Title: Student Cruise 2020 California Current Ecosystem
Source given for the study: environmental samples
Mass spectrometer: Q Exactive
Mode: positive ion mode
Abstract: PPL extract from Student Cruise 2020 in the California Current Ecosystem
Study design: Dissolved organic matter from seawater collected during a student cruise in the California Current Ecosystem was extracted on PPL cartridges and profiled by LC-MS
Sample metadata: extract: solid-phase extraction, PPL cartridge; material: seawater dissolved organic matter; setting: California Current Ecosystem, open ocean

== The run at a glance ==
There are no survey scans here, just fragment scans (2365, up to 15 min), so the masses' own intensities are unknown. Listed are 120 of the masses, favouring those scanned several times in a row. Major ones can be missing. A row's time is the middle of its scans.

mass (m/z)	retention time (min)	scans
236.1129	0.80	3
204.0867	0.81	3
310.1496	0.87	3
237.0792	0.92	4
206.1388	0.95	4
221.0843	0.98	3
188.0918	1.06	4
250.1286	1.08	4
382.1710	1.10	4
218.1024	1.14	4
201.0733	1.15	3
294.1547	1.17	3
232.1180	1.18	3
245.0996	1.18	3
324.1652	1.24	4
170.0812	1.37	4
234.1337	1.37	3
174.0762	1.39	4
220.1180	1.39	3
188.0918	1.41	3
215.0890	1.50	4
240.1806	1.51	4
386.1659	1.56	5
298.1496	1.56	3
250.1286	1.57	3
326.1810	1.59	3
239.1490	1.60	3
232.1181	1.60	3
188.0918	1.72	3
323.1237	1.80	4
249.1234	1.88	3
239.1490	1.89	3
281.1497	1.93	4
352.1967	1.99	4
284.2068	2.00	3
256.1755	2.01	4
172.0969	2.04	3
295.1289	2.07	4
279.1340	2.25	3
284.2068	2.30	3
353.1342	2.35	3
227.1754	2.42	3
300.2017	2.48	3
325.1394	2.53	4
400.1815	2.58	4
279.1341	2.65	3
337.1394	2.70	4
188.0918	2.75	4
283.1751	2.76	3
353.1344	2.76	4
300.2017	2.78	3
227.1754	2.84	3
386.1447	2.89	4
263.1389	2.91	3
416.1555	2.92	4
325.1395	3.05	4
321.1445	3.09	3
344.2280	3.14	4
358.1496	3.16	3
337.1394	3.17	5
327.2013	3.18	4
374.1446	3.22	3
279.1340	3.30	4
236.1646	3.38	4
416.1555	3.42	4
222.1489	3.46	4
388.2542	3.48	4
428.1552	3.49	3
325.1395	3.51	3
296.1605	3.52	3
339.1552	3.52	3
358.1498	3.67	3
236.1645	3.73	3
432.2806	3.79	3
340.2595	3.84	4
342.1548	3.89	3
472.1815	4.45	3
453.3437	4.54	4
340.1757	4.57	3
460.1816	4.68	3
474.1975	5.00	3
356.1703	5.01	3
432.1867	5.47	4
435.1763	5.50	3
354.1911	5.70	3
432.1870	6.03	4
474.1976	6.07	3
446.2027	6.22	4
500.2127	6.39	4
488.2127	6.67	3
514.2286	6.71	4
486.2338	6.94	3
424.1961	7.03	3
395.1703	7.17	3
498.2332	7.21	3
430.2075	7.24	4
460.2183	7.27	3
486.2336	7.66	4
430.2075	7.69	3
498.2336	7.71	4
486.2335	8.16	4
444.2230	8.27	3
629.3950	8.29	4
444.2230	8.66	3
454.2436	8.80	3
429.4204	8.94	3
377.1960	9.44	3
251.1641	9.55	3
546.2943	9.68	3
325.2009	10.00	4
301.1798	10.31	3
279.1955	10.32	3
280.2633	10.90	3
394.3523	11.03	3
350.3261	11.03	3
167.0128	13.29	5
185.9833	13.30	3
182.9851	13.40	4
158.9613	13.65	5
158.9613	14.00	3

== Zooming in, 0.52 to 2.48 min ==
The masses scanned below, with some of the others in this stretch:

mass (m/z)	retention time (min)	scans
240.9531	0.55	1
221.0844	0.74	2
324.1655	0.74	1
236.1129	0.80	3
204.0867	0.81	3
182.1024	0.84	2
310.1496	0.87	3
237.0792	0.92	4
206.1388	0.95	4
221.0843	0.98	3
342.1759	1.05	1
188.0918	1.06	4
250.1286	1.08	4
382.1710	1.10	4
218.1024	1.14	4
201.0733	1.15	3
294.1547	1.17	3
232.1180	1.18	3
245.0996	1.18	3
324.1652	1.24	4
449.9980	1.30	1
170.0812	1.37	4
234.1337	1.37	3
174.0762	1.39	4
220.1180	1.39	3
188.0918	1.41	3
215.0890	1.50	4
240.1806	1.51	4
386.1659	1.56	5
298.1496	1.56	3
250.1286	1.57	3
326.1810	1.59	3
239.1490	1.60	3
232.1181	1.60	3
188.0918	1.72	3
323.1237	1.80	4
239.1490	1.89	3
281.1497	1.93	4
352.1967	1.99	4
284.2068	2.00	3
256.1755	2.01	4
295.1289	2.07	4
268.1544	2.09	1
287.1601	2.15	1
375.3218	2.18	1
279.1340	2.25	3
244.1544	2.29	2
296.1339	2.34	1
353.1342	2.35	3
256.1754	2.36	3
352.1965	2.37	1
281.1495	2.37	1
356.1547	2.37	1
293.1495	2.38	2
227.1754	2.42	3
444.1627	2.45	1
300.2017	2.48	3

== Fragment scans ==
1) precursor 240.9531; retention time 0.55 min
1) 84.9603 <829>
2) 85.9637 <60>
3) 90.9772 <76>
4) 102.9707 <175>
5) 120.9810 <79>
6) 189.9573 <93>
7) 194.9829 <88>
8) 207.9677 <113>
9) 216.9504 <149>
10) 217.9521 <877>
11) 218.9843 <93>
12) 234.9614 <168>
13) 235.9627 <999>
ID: Reads as inorganic or metal-containing ion.

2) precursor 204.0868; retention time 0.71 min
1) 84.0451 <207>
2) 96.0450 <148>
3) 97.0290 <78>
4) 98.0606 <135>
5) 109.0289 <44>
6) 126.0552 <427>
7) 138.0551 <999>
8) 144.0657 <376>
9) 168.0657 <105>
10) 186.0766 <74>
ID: The ion is C8H14NO5+. Possibly formed in the source.
Annotated peaks: 84.0451 = C4H6NO+; 96.0450 = C5H6NO+; 97.0290 = C5H5O2+; 98.0606 = C5H8NO+; 109.0289 = C6H5O2+; 126.0552 = C6H8NO2+ (loss of C2H6O3); 138.0551 = C7H8NO2+; 144.0657 = C6H10NO3+ (loss of C2H4O2); 168.0657 = C8H10NO3+ (loss of 2 H2O); 186.0766 = C8H12NO4+ (loss of H2O)

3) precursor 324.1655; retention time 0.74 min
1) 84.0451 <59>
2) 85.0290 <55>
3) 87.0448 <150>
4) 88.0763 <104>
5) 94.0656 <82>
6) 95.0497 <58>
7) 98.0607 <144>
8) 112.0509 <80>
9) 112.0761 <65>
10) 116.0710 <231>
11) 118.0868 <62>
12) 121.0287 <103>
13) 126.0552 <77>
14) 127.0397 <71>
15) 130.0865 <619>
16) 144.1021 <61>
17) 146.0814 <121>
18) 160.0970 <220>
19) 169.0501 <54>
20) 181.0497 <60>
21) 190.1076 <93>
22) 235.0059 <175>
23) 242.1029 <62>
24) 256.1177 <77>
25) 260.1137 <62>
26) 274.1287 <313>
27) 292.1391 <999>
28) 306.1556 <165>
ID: Ion C13H26NO8+, likely [M+H]+ of C13H25NO8; structure open. Likely class: Organooxygen compounds.
Annotated peaks: 84.0451 = C4H6NO+; 85.0290 = C4H5O2+; 87.0448 = C4H7O2+; 88.0763 = C4H10NO+; 94.0656 = C6H8N+; 95.0497 = C6H7O+; 98.0607 = C5H8NO+; 112.0761 = C6H10NO+; 116.0710 = C5H10NO2+; 118.0868 = C5H12NO2+; 121.0287 = C7H5O2+; 126.0552 = C6H8NO2+; 127.0397 = C6H7O3+; 130.0865 = C6H12NO2+; 144.1021 = C7H14NO2+; 146.0814 = C6H12NO3+; 160.0970 = C7H14NO3+; 169.0501 = C8H9O4+; 190.1076 = C8H16NO4+; 242.1029 = C11H16NO5+; 260.1137 = C11H18NO6+; 274.1287 = C12H20NO6+; 292.1391 = C12H22NO7+ (loss of CH4O); 306.1556 = C13H24NO7+ (loss of H2O)

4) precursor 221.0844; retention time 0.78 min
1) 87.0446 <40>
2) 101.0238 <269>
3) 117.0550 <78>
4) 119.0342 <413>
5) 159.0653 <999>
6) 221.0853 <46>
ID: Ion formula probably C9H17O4S+.
Annotated peaks: 87.0446 = C4H7O2+; 101.0238 = C4H5O3+; 117.0550 = C5H9O3+; 119.0342 = C4H7O4+; 159.0653 = C7H11O4+ (loss of C2H6S); 221.0853 = C9H17O4S+ precursor

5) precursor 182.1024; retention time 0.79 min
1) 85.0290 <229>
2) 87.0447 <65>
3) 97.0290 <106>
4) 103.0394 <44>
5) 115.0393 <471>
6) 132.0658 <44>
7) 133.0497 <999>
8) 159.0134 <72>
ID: Ion C6H16NO5+, likely [M+NH4]+ of C6H12O5; structure open. Likely class: Organooxygen compounds.
Chance of each structure for C6H12O5 [M+NH4]+: Methyl alpha-arabinofuranoside, COC1OC(CO)C(O)C1O, p=0.23; COC1OCC(O)C(O)C1O, p=0.21; 2-(hydroxymethyl)-2-methoxyoxolane-3,4-diol, COC1(CO)OCC(O)C1O, p=0.03; 4-(hydroxymethyl)-2-methoxyoxolane-3,4-diol, COC1OCC(O)(CO)C1O (in silico), p=0.03; none of these, p=0.50
Annotated peaks: 85.0290 = C4H5O2+; 87.0447 = C4H7O2+; 97.0290 = C5H5O2+; 103.0394 = C4H7O3+; 115.0393 = C5H7O3+; 133.0497 = C5H9O4+

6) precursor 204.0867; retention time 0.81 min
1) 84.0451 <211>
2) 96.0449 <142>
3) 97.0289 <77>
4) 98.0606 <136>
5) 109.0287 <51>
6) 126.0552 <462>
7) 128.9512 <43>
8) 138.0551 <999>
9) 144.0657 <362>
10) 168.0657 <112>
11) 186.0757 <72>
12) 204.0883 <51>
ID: The ion is C8H14NO5+. Likely class: Organooxygen compounds. Possibly formed in the source.
Annotated peaks: 84.0451 = C4H6NO+; 96.0449 = C5H6NO+; 97.0289 = C5H5O2+; 98.0606 = C5H8NO+; 109.0287 = C6H5O2+; 126.0552 = C6H8NO2+ (loss of C2H6O3); 138.0551 = C7H8NO2+; 144.0657 = C6H10NO3+ (loss of C2H4O2); 168.0657 = C8H10NO3+ (loss of 2 H2O); 186.0757 = C8H12NO4+ (loss of H2O); 204.0883 = C8H14NO5+ precursor

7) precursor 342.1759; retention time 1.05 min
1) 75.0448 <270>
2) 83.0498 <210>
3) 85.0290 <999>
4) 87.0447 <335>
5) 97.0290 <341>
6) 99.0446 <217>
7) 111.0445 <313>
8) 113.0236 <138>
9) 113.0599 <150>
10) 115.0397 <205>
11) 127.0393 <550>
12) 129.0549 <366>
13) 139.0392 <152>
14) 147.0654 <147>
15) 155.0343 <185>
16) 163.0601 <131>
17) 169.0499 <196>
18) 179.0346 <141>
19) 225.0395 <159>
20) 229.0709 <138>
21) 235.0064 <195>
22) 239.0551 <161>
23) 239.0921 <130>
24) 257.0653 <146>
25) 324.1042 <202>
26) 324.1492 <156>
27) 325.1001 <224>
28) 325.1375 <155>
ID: Ion C13H28NO9+, likely [M+NH4]+ of C13H24O9; structure open.
Annotated peaks: 75.0448 = C3H7O2+; 83.0498 = C5H7O+; 85.0290 = C4H5O2+; 87.0447 = C4H7O2+; 97.0290 = C5H5O2+; 99.0446 = C5H7O2+; 111.0445 = C6H7O2+; 113.0236 = C5H5O3+; 113.0599 = C6H9O2+; 115.0397 = C5H7O3+; 127.0393 = C6H7O3+; 129.0549 = C6H9O3+; 139.0392 = C7H7O3+; 147.0654 = C6H11O4+; 155.0343 = C7H7O4+; 163.0601 = C6H11O5+; 169.0499 = C8H9O4+; 179.0346 = C9H7O4+; 229.0709 = C10H13O6+; 239.0921 = C12H15O5+

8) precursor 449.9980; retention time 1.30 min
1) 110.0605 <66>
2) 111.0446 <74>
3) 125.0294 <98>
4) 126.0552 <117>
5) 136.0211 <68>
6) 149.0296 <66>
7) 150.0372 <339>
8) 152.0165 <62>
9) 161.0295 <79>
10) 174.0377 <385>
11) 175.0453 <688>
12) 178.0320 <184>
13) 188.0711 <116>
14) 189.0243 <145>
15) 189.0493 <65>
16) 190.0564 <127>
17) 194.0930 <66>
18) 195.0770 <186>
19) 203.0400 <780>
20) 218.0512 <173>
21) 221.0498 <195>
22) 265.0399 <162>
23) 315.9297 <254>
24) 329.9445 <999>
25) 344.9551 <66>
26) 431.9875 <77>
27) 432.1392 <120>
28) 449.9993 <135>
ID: Low-mass fragments fit 126.0552 C6H8NO2+, 111.0446 C6H7O2+, 110.0605 C6H8NO+. No formula scored well. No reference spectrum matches.

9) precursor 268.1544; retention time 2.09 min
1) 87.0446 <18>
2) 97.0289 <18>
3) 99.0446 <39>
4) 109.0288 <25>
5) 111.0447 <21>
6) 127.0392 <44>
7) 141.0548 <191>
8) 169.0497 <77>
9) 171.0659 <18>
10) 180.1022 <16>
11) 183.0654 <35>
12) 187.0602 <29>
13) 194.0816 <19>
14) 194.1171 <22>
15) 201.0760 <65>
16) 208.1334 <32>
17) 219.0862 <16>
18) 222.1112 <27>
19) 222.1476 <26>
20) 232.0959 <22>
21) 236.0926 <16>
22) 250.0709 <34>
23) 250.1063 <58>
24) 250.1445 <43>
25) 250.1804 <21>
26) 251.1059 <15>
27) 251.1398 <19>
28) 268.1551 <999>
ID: The ion is C14H22NO4+.
Annotated peaks: 87.0446 = C4H7O2+; 97.0289 = C5H5O2+; 99.0446 = C5H7O2+; 109.0288 = C6H5O2+; 111.0447 = C6H7O2+; 127.0392 = C6H7O3+; 141.0548 = C7H9O3+; 169.0497 = C8H9O4+ (loss of C6H13N); 171.0659 = C8H11O4+ (loss of C6H11N); 180.1022 = C10H14NO2+ (loss of C4H8O2); 183.0654 = C9H11O4+ (loss of C5H11N); 194.0816 = C10H12NO3+ (loss of C4H10O); 208.1334 = C12H18NO2+ (loss of C2H4O2); 250.1445 = C14H20NO3+ (loss of H2O); 268.1551 = C14H22NO4+ precursor

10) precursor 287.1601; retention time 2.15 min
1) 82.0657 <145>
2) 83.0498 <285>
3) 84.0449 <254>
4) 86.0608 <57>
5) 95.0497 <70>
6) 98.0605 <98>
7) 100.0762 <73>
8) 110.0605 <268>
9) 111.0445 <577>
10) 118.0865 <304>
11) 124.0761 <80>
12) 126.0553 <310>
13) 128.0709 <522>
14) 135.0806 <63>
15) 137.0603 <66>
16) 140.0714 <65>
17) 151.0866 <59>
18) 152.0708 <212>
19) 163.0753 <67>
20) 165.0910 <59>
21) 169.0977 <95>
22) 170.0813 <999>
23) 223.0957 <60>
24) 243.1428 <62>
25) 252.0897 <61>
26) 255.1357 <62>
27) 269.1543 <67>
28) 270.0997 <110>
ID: The ion is C13H23N2O5+.
Annotated peaks: 82.0657 = C5H8N+; 83.0498 = C5H7O+; 84.0449 = C4H6NO+; 86.0608 = C4H8NO+; 95.0497 = C6H7O+; 98.0605 = C5H8NO+; 100.0762 = C5H10NO+; 110.0605 = C6H8NO+; 111.0445 = C6H7O2+; 118.0865 = C5H12NO2+; 124.0761 = C7H10NO+; 126.0553 = C6H8NO2+; 128.0709 = C6H10NO2+; 135.0806 = C9H11O+; 137.0603 = C8H9O2+; 140.0714 = C7H10NO2+; 151.0866 = C8H11N2O+; 152.0708 = C8H10NO2+; 163.0753 = C10H11O2+; 165.0910 = C10H13O2+; 169.0977 = C8H13N2O2+; 170.0813 = C8H12NO3+; 255.1357 = C12H19N2O4+ (loss of CH4O)

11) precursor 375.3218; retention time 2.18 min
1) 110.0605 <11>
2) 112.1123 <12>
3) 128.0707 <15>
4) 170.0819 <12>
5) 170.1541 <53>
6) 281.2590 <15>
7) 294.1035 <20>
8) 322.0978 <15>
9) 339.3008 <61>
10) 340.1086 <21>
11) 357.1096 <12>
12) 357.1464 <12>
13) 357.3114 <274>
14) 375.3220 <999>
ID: Ion formula probably C20H43N2O4+.
Annotated peaks: 110.0605 = C6H8NO+; 112.1123 = C7H14N+; 128.0707 = C6H10NO2+; 170.0819 = C8H12NO3+; 170.1541 = C10H20NO+; 281.2590 = C17H33N2O+; 339.3008 = C20H39N2O2+ (loss of 2 H2O); 357.3114 = C20H41N2O3+ (loss of H2O); 375.3220 = C20H43N2O4+ precursor

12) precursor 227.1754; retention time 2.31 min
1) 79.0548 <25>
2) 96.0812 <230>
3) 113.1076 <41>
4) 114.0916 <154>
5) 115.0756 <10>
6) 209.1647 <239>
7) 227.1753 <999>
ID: The ion is C12H23N2O2+.
Annotated peaks: 79.0548 = C6H7+; 96.0812 = C6H10N+; 113.1076 = C6H13N2+; 114.0916 = C6H12NO+; 115.0756 = C6H11O2+; 209.1647 = C12H21N2O+ (loss of H2O); 227.1753 = C12H23N2O2+ precursor

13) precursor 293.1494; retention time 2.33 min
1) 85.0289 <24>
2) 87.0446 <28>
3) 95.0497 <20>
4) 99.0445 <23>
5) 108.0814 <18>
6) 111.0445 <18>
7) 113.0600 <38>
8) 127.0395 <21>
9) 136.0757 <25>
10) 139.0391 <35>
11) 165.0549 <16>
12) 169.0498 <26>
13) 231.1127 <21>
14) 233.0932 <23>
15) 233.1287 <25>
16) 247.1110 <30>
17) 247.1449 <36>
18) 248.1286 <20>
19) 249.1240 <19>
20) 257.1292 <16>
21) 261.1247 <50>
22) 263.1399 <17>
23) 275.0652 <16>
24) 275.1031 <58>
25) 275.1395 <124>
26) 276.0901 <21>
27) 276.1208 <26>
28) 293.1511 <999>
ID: The ion is C15H21N2O4+.
Annotated peaks: 85.0289 = C4H5O2+; 87.0446 = C4H7O2+; 95.0497 = C6H7O+; 99.0445 = C5H7O2+; 108.0814 = C7H10N+; 111.0445 = C6H7O2+; 113.0600 = C6H9O2+; 127.0395 = C6H7O3+; 136.0757 = C8H10NO+; 139.0391 = C7H7O3+; 165.0549 = C9H9O3+; 169.0498 = C8H9O4+; 231.1127 = C13H15N2O2+ (loss of C2H6O2); 233.0932 = C12H13N2O3+ (loss of C3H8O); 233.1287 = C13H17N2O2+ (loss of C2H4O2); 247.1449 = C14H19N2O2+ (loss of CH2O2); 248.1286 = C14H18NO3+ (loss of CH3NO); 249.1240 = C13H17N2O3+ (loss of C2H4O); 257.1292 = C15H17N2O2+ (loss of 2 H2O); 261.1247 = C14H17N2O3+ (loss of CH4O); 263.1399 = C14H19N2O3+ (loss of CH2O); 275.1395 = C15H19N2O3+ (loss of H2O); 293.1511 = C15H21N2O4+ precursor

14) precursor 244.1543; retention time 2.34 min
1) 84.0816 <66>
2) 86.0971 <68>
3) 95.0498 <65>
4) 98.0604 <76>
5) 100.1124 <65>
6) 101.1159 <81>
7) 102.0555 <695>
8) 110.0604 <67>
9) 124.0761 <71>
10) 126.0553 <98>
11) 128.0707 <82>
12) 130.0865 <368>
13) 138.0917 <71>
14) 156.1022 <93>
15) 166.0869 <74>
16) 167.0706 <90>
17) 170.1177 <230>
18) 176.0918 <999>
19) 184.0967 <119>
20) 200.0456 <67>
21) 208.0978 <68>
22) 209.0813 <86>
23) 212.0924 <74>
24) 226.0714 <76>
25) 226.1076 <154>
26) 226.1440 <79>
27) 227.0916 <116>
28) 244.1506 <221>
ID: The ion is C12H22NO4+. Likely class: Carboxylic acids and derivatives.
Annotated peaks: 84.0816 = C5H10N+; 86.0971 = C5H12N+; 95.0498 = C6H7O+; 98.0604 = C5H8NO+; 100.1124 = C6H14N+; 102.0555 = C4H8NO2+; 110.0604 = C6H8NO+; 124.0761 = C7H10NO+; 126.0553 = C6H8NO2+; 128.0707 = C6H10NO2+; 130.0865 = C6H12NO2+; 138.0917 = C8H12NO+; 156.1022 = C8H14NO2+ (loss of C4H8O2); 166.0869 = C9H12NO2+; 167.0706 = C9H11O3+; 170.1177 = C9H16NO2+ (loss of C3H6O2); 176.0918 = C7H14NO4+ (loss of C5H8); 184.0967 = C9H14NO3+ (loss of C3H8O); 226.1440 = C12H20NO3+ (loss of H2O)

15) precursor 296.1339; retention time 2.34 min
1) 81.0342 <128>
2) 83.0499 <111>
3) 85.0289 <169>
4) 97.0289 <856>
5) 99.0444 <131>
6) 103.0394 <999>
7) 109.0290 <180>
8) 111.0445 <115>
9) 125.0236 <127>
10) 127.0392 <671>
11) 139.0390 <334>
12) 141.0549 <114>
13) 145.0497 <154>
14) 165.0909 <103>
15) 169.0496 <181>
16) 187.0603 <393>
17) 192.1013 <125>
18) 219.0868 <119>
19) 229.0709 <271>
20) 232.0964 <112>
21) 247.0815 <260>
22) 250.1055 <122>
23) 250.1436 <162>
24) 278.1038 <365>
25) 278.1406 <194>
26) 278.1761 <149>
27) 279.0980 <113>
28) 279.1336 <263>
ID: Ion C11H22NO8+, likely [M+NH4]+ of C11H18O8; structure open.
Annotated peaks: 81.0342 = C5H5O+; 83.0499 = C5H7O+; 85.0289 = C4H5O2+; 97.0289 = C5H5O2+; 99.0444 = C5H7O2+; 103.0394 = C4H7O3+; 109.0290 = C6H5O2+; 111.0445 = C6H7O2+; 125.0236 = C6H5O3+; 127.0392 = C6H7O3+; 139.0390 = C7H7O3+; 141.0549 = C7H9O3+; 145.0497 = C6H9O4+; 165.0909 = C10H13O2+; 169.0496 = C8H9O4+; 187.0603 = C8H11O5+; 219.0868 = C9H15O6+ (loss of C2H7NO2); 229.0709 = C10H13O6+; 247.0815 = C10H15O7+

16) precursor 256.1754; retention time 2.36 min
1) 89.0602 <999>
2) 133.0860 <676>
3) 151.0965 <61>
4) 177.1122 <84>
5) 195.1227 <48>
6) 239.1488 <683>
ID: Best structure, with high confidence: pentaethylene glycol, OCCOCCOCCOCCOCCO (C10H22O6, [M+NH4]+). Likely class: Organooxygen compounds.
Chance of each structure for C10H22O6 [M+NH4]+: pentaethylene glycol, OCCOCCOCCOCCOCCO, p=0.91; none of these, p=0.09
Annotated peaks: 89.0602 = C4H9O2+ (piece *CCOCCO); 133.0860 = C6H13O3+ (piece *CCOCCOCCO); 151.0965 = C6H15O4+ (piece *OCCOCCOCCO); 177.1122 = C8H17O4+ (piece *CCOCCOCCOCCO); 195.1227 = C8H19O5+ (piece *OCCOCCOCCOCCO); 239.1488 = C10H23O6+ (loss of NH3)

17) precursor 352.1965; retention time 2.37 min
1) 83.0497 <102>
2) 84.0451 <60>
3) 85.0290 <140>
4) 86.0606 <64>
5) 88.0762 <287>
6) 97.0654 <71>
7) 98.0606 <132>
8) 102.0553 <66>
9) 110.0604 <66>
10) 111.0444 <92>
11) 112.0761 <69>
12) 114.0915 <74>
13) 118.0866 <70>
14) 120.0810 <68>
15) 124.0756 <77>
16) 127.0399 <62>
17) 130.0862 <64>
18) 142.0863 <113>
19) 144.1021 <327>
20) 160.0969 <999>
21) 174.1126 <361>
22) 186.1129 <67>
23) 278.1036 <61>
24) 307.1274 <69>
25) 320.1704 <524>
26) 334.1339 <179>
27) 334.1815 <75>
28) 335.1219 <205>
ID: Ion C15H30NO8+, likely [M+H]+ of C15H29NO8; structure open. Likely class: Organooxygen compounds.
Annotated peaks: 83.0497 = C5H7O+; 84.0451 = C4H6NO+; 85.0290 = C4H5O2+; 86.0606 = C4H8NO+; 88.0762 = C4H10NO+; 97.0654 = C6H9O+; 98.0606 = C5H8NO+; 102.0553 = C4H8NO2+; 110.0604 = C6H8NO+; 111.0444 = C6H7O2+; 112.0761 = C6H10NO+; 114.0915 = C6H12NO+; 118.0866 = C5H12NO2+; 120.0810 = C8H10N+; 124.0756 = C7H10NO+; 127.0399 = C6H7O3+; 130.0862 = C6H12NO2+; 142.0863 = C7H12NO2+; 144.1021 = C7H14NO2+; 160.0969 = C7H14NO3+; 174.1126 = C8H16NO3+; 186.1129 = C9H16NO3+

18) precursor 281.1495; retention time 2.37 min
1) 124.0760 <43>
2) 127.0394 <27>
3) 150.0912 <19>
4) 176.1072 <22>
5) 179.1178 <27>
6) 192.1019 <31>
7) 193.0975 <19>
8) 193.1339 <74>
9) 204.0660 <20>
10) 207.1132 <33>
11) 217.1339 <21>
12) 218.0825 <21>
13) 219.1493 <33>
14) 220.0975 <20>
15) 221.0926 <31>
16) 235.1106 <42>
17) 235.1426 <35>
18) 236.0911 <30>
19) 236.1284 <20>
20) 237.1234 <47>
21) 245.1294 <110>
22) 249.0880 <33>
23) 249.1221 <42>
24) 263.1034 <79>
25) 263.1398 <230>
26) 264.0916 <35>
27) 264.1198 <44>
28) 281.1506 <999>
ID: The ion is C14H21N2O4+.
Annotated peaks: 124.0760 = C7H10NO+; 127.0394 = C6H7O3+; 150.0912 = C9H12NO+; 176.1072 = C11H14NO+; 179.1178 = C10H15N2O+; 192.1019 = C11H14NO2+ (loss of C3H7NO2); 193.0975 = C10H13N2O2+ (loss of C4H8O2); 193.1339 = C11H17N2O+ (loss of C3H4O3); 204.0660 = C11H10NO3+; 207.1132 = C11H15N2O2+ (loss of C3H6O2); 217.1339 = C13H17N2O+ (loss of CH2O2 + H2O); 218.0825 = C12H12NO3+; 219.1493 = C13H19N2O+ (loss of CH2O3); 220.0975 = C12H14NO3+ (loss of C2H7NO); 221.0926 = C11H13N2O3+ (loss of C3H8O); 236.1284 = C13H18NO3+ (loss of CH3NO); 237.1234 = C12H17N2O3+ (loss of C2H4O); 245.1294 = C14H17N2O2+ (loss of 2 H2O); 263.1398 = C14H19N2O3+ (loss of H2O); 281.1506 = C14H21N2O4+ precursor

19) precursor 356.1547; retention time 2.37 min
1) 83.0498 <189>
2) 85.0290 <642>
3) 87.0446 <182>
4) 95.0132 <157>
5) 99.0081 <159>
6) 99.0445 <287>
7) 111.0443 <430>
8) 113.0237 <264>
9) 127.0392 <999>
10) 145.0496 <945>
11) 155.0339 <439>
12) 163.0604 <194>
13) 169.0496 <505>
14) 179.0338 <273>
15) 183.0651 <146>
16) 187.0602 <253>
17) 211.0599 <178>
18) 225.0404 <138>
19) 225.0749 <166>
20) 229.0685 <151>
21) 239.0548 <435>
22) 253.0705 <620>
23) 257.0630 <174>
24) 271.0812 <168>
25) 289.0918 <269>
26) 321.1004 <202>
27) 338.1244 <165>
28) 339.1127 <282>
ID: Ion C13H26NO10+, likely [M+NH4]+ of C13H22O10; structure open.
Annotated peaks: 83.0498 = C5H7O+; 85.0290 = C4H5O2+; 87.0446 = C4H7O2+; 95.0132 = C5H3O2+; 99.0081 = C4H3O3+; 99.0445 = C5H7O2+; 111.0443 = C6H7O2+; 113.0237 = C5H5O3+; 127.0392 = C6H7O3+; 145.0496 = C6H9O4+; 155.0339 = C7H7O4+; 163.0604 = C6H11O5+; 169.0496 = C8H9O4+; 179.0338 = C9H7O4+; 183.0651 = C9H11O4+; 187.0602 = C8H11O5+; 211.0599 = C10H11O5+; 225.0404 = C10H9O6+; 239.0548 = C11H11O6+; 253.0705 = C12H13O6+; 271.0812 = C12H15O7+; 289.0918 = C12H17O8+

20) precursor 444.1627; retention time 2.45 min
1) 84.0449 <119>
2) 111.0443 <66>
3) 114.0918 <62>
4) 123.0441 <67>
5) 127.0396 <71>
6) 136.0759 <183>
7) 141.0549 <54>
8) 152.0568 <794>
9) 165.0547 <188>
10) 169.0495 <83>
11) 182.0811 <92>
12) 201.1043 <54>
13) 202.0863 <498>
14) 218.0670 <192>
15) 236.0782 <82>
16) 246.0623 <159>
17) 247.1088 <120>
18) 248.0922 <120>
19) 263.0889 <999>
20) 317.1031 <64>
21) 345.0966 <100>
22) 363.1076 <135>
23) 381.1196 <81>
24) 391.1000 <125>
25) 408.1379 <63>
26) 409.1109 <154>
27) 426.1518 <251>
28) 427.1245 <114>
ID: Ion C19H22N7O6+, likely [M+H]+ of C19H21N7O6; structure open. Likely class: Carboxylic acids and derivatives.
Annotated peaks: 84.0449 = C4H6NO+; 111.0443 = C6H7O2+; 114.0918 = C6H12NO+; 123.0441 = C7H7O2+; 127.0396 = C6H7O3+; 136.0759 = C8H10NO+; 141.0549 = C7H9O3+; 165.0547 = C9H9O3+; 169.0495 = C8H9O4+; 182.0811 = C9H12NO3+; 202.0863 = C12H12NO2+; 236.0782 = C9H10N5O3+; 246.0623 = C10H8N5O3+; 247.1088 = C13H15N2O3+; 248.0922 = C13H14NO4+; 263.0889 = C10H11N6O3+; 363.1076 = C17H13N7O3+•

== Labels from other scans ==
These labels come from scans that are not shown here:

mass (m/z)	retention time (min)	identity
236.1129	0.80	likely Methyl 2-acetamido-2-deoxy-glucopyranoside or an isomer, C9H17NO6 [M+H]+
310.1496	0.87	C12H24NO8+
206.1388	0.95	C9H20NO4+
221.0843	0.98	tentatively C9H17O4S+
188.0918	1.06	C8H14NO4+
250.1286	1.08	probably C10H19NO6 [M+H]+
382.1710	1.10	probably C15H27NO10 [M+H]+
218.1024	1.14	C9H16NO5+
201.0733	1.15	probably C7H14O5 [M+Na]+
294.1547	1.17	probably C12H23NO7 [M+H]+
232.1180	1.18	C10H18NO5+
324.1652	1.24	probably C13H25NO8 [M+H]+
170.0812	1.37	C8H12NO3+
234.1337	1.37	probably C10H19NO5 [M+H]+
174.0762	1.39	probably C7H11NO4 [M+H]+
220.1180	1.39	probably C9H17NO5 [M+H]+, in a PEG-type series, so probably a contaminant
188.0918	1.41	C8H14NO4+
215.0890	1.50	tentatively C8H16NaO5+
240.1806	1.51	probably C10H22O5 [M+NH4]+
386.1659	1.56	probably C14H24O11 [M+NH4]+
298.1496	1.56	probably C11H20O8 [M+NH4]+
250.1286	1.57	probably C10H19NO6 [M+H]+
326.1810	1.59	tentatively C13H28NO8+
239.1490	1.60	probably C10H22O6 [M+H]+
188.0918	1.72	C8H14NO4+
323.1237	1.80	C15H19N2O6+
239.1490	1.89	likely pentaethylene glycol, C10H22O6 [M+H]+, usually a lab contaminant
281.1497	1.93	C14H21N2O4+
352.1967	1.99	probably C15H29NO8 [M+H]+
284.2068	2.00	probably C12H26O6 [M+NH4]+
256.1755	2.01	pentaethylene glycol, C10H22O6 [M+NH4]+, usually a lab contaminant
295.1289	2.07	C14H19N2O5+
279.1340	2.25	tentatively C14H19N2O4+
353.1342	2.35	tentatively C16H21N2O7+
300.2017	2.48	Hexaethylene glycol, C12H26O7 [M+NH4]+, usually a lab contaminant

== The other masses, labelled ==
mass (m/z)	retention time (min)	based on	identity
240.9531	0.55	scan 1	probably an inorganic or metal-containing ion
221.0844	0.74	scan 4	tentatively C9H17O4S+
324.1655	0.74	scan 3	probably C13H25NO8 [M+H]+
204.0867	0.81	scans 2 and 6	C8H14NO5+
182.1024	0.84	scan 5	probably C6H12O5 [M+NH4]+
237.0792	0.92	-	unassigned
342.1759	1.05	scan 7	probably C13H24O9 [M+NH4]+
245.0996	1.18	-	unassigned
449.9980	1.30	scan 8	unassigned
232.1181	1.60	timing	probably [M+H-H2O]+ of the molecule that gives 250.1286 (C10H19NO6)
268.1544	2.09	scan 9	C14H22NO4+
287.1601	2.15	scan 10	C13H23N2O5+
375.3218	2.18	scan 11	tentatively C20H43N2O4+
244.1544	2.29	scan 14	C12H22NO4+
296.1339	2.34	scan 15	probably C11H18O8 [M+NH4]+
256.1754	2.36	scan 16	pentaethylene glycol, C10H22O6 [M+NH4]+, usually a lab contaminant
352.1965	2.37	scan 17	probably C15H29NO8 [M+H]+
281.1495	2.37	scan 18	C14H21N2O4+
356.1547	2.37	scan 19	probably C13H22O10 [M+NH4]+
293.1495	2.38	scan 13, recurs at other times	C15H21N2O4+ (perhaps background, or a peak's tail)
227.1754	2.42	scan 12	C12H23N2O2+
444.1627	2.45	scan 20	probably C19H21N7O6 [M+H]+

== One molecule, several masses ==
- At 1.57 min, 2 masses probably come from one molecule, C10H19NO6: 250.1286 [M+H]+ and 232.1181 [M+H-H2O]+.